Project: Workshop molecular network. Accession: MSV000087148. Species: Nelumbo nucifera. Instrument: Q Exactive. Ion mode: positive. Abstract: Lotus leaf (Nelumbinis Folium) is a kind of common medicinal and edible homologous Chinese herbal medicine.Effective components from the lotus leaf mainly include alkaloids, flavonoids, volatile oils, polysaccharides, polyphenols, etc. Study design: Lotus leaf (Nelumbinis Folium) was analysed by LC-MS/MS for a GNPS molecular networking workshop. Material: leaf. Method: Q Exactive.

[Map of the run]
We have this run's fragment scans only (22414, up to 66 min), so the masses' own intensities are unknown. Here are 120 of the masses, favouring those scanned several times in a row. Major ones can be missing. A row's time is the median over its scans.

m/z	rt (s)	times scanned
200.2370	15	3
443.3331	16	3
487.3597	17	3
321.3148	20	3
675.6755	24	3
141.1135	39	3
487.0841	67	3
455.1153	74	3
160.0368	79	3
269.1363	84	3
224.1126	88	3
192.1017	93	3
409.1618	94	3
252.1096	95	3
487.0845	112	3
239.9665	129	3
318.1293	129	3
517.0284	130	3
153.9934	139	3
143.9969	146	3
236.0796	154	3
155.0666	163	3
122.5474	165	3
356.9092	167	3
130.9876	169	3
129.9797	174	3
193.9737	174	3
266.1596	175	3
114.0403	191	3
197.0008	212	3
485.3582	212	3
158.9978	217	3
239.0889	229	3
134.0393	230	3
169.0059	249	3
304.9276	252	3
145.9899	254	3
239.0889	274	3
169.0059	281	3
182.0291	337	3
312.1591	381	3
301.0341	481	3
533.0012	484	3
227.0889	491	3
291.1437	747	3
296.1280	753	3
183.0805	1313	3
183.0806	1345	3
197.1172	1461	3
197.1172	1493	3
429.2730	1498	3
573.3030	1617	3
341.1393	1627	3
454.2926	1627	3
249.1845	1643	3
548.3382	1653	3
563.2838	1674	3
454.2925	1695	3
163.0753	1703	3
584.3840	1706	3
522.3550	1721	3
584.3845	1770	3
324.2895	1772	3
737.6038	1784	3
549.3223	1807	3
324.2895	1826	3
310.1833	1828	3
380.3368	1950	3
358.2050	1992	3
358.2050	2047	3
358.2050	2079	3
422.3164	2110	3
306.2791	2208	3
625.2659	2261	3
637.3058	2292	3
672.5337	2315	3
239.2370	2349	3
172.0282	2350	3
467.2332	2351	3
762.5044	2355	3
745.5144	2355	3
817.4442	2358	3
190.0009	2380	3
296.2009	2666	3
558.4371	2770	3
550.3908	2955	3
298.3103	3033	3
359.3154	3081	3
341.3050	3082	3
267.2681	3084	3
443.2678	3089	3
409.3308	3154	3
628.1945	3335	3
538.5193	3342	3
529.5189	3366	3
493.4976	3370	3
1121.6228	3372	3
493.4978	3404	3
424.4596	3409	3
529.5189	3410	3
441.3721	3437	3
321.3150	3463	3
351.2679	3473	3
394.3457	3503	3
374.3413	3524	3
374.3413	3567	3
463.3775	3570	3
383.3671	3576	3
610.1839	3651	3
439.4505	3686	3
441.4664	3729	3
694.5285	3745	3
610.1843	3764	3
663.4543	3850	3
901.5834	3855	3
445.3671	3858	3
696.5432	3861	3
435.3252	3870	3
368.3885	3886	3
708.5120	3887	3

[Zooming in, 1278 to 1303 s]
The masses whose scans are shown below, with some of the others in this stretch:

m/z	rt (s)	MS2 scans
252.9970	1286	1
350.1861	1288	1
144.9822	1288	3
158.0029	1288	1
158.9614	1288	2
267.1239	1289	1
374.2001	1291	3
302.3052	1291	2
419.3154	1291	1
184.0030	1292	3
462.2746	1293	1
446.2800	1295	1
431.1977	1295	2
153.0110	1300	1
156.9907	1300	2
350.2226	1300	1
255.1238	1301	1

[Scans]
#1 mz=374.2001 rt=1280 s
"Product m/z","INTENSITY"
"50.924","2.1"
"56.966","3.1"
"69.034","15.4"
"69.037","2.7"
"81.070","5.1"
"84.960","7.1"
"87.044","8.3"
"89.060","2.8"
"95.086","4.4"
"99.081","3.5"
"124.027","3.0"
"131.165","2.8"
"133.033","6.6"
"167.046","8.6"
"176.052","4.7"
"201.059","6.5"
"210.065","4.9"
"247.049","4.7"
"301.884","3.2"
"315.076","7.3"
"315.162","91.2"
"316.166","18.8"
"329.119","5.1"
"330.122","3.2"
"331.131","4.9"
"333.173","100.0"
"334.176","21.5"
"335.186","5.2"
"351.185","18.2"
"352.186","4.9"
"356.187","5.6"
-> By mass alone: 87.044 C4H7O2+, 81.070 C6H9+. Ranked ion formulas (unconfirmed): C18H32NO5S+ 0.16.

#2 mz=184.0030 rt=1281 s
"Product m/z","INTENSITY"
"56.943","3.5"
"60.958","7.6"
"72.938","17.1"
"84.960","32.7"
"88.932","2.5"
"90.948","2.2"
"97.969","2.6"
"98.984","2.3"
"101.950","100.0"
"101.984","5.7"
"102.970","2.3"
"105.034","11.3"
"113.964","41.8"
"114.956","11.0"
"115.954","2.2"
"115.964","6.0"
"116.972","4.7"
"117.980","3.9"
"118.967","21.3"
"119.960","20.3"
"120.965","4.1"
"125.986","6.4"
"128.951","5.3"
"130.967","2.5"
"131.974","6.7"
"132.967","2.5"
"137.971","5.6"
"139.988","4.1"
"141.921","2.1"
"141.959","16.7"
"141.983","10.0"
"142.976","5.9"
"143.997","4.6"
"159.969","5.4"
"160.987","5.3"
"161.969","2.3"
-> Reads as inorganic or metal-containing ion.

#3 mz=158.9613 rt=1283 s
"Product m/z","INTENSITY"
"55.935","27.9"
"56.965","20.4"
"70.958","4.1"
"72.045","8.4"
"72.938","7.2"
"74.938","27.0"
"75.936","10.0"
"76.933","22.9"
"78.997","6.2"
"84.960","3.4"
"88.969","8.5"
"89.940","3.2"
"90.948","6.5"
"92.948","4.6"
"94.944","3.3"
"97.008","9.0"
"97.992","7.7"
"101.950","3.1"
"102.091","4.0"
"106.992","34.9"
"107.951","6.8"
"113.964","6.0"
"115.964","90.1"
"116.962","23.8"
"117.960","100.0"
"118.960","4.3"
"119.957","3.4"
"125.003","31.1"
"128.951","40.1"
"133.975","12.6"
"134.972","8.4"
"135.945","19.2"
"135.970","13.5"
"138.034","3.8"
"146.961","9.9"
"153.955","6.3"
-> Reads as salt cluster ion.

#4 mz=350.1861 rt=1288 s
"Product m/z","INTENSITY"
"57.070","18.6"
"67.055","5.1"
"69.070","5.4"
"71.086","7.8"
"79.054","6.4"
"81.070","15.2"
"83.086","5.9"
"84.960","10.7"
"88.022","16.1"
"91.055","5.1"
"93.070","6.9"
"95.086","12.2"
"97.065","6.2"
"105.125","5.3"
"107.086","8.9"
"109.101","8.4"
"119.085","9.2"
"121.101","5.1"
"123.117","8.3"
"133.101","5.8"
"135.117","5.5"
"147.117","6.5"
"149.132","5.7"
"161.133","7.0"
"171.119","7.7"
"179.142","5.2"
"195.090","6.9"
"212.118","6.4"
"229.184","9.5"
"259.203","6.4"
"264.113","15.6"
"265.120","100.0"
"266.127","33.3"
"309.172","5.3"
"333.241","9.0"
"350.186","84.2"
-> Likely formula C21H23N3O2 ([M+H]+, ion C21H24N3O2+).
Peaks: 57.070 C4H9+ | 67.055 C5H7+ | 69.070 C5H9+ | 71.086 C5H11+ | 79.054 C6H7+ | 81.070 C6H9+ | 83.086 C6H11+ | 91.055 C7H7+ | 93.070 C7H9+ | 95.086 C7H11+ | 97.065 C6H9O+ | 107.086 C8H11+ | 109.101 C8H13+ | 119.085 C9H11+ | 121.101 C9H13+ | 123.117 C9H15+ | 133.101 C10H13+ | 135.117 C10H15+ | 147.117 C11H15+ | 149.132 C11H17+ | 161.133 C12H17+ | 212.118 C13H14N3+ | 264.113 C16H14N3O+ loss of C5H10O | 265.120 C16H15N3O+• | 350.186 C21H24N3O2+ (precursor)

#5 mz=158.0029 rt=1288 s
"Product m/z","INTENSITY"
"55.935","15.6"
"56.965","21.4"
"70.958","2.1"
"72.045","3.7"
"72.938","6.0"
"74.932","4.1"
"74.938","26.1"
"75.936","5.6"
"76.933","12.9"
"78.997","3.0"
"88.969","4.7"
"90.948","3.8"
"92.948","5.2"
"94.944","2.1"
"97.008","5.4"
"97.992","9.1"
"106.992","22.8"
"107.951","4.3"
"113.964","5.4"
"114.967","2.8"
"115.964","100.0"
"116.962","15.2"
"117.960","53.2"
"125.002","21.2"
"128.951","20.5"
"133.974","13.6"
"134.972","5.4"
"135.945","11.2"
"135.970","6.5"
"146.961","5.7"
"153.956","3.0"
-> Reads as inorganic or metal-containing ion.

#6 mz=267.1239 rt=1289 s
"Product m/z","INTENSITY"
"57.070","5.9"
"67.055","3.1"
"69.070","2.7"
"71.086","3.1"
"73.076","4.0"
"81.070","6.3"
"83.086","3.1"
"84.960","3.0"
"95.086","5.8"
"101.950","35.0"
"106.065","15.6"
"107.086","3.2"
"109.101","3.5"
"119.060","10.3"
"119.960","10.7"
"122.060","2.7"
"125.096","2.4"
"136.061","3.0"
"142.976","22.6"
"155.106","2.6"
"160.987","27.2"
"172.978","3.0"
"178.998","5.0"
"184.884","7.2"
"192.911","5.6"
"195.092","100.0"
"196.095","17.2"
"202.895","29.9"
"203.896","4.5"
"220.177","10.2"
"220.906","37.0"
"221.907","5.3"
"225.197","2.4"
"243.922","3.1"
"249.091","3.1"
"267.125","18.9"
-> By mass alone: 119.060 C7H7N2+, 106.065 C7H8N+, 95.086 C7H11+, 81.070 C6H9+, 57.070 C4H9+.

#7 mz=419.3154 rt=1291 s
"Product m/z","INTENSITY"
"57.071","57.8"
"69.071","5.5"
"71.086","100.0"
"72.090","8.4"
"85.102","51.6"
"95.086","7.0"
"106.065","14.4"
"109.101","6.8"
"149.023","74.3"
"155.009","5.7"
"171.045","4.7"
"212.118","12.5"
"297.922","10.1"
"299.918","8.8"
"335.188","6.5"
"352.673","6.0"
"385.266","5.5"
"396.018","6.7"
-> Likely formula C26H42O4 ([M+H]+, ion C26H43O4+).
Peaks: 57.071 C4H9+ | 69.071 C5H9+ | 71.086 C5H11+ | 85.102 C6H13+ | 95.086 C7H11+ | 109.101 C8H13+ | 149.023 C8H5O3+ | 171.045 C11H7O2+

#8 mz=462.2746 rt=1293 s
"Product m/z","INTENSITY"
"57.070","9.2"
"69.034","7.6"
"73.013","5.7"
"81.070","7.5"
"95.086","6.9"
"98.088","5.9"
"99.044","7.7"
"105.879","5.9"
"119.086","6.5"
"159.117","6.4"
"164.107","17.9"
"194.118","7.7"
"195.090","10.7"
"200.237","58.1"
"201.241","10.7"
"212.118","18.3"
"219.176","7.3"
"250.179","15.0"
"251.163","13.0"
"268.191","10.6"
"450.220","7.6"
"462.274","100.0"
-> By mass alone: 159.117 C12H15+, 99.044 C5H7O2+, 95.086 C7H11+, 81.070 C6H9+, 69.034 C4H5O+.

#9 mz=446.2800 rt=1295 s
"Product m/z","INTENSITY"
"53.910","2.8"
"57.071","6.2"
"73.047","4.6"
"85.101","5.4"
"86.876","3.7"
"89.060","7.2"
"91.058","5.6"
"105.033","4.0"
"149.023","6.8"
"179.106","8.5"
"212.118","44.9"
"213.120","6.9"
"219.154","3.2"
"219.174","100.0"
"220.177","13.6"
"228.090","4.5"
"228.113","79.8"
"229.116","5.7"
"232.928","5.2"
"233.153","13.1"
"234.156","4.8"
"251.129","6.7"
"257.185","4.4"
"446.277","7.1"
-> By mass alone: 89.060 C4H9O2+, 85.101 C6H13+.

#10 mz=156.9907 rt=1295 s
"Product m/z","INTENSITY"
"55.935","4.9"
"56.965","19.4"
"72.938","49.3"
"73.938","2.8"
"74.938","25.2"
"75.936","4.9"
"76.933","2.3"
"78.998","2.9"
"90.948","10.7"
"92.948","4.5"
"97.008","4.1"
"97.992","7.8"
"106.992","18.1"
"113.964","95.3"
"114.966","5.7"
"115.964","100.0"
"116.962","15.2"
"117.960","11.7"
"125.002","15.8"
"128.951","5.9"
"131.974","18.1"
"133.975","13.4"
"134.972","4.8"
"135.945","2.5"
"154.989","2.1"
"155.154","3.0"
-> Reads as inorganic or metal-containing ion.

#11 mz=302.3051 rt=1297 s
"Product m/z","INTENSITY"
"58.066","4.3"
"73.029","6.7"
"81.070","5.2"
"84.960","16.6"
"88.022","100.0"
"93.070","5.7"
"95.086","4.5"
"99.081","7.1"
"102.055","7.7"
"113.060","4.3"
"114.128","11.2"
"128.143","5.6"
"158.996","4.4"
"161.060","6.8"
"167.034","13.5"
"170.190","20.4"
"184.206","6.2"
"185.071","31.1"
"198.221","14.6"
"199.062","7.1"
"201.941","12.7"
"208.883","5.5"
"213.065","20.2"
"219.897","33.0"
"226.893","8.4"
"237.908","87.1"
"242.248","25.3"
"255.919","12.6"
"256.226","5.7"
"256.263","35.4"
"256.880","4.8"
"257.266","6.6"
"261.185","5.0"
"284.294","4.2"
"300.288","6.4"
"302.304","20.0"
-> Best ion formula, uncertain: C18H40NO2+. Some main peaks are unassigned, so the spectrum may be mixed.

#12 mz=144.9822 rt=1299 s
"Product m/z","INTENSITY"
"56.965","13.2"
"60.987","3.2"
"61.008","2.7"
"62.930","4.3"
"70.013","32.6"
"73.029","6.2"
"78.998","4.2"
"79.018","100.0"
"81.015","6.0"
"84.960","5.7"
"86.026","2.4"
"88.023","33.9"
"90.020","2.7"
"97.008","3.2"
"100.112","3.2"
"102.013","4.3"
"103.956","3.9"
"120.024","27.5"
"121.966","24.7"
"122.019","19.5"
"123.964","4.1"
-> Unassigned.

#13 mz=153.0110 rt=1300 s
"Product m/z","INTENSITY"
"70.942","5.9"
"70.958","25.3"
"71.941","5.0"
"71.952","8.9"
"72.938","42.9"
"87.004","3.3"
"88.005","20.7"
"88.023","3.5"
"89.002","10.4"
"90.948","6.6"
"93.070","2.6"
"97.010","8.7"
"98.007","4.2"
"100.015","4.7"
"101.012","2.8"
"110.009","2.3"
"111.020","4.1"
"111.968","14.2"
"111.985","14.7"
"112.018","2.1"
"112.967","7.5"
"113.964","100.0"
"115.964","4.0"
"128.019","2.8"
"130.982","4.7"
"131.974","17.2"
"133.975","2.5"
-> Reads as inorganic or metal-containing ion.

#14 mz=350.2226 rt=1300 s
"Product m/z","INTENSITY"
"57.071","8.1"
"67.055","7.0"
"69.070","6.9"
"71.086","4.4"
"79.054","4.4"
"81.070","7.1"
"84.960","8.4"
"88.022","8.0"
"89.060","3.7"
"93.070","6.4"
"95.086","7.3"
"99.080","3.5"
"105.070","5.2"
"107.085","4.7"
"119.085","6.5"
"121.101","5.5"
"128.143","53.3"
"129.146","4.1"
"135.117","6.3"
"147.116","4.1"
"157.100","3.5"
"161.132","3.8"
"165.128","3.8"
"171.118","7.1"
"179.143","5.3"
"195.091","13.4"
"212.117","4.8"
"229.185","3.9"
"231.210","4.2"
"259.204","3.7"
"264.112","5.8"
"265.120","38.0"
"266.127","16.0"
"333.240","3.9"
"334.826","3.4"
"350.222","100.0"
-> By mass alone: 165.128 C11H17O+, 135.117 C10H15+, 128.143 C8H18N+, 121.101 C9H13+, 119.085 C9H11+, 107.085 C8H11+, 105.070 C8H9+, 99.080 C6H11O+, 95.086 C7H11+, 93.070 C7H9+, 89.060 C4H9O2+, 81.070 C6H9+, 79.054 C6H7+, 69.070 C5H9+, 67.055 C5H7+.

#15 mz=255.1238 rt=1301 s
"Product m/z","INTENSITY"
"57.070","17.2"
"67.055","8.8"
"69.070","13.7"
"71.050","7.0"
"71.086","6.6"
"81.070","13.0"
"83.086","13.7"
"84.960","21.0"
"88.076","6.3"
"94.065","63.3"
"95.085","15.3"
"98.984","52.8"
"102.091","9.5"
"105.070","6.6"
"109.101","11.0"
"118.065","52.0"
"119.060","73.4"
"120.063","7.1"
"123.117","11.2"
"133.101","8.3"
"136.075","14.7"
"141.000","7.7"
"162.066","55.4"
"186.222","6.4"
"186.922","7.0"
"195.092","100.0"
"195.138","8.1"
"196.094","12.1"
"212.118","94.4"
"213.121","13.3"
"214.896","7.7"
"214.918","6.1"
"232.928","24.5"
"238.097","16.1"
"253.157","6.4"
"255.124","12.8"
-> Best ion formula, uncertain: C14H15N4O+.
Peaks: 57.070 C4H9+ | 67.055 C5H7+ | 69.070 C5H9+ | 71.050 C4H7O+ | 81.070 C6H9+ | 83.086 C6H11+ | 88.076 C4H10NO+ | 94.065 C6H8N+ | 95.085 C7H11+ | 105.070 C8H9+ | 118.065 C8H8N+ | 119.060 C7H7N2+ | 133.101 C10H13+ | 136.075 C8H10NO+ | 162.066 C8H8N3O+ loss of C6H7N | 195.092 C13H11N2+ loss of CH4N2O | 212.118 C13H14N3+ loss of HNCO | 255.124 C14H15N4O+ (precursor)

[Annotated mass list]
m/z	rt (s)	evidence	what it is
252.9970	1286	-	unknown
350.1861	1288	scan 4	probably C21H23N3O2 [M+H]+
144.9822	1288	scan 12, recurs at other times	unknown (perhaps background, or a peak's tail)
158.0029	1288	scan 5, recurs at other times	probably an inorganic or metal-containing ion (perhaps background, or a peak's tail)
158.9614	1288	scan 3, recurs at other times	probably a salt cluster ion (perhaps background, or a peak's tail)
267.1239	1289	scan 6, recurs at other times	unknown (perhaps background, or a peak's tail)
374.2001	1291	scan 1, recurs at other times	unknown (perhaps background, or a peak's tail)
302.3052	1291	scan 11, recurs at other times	tentatively C18H40NO2+ (the spectrum may be mixed) (perhaps background, or a peak's tail)
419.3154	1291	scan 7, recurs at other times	probably C26H42O4 [M+H]+ (perhaps background, or a peak's tail)
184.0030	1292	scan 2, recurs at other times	probably an inorganic or metal-containing ion (perhaps background, or a peak's tail)
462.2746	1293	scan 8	unknown
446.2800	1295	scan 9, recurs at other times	unknown (perhaps background, or a peak's tail)
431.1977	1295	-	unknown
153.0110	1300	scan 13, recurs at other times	probably an inorganic or metal-containing ion (perhaps background, or a peak's tail)
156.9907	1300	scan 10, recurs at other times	probably an inorganic or metal-containing ion (perhaps background, or a peak's tail)
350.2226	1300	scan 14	unknown
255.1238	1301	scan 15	tentatively C14H15N4O+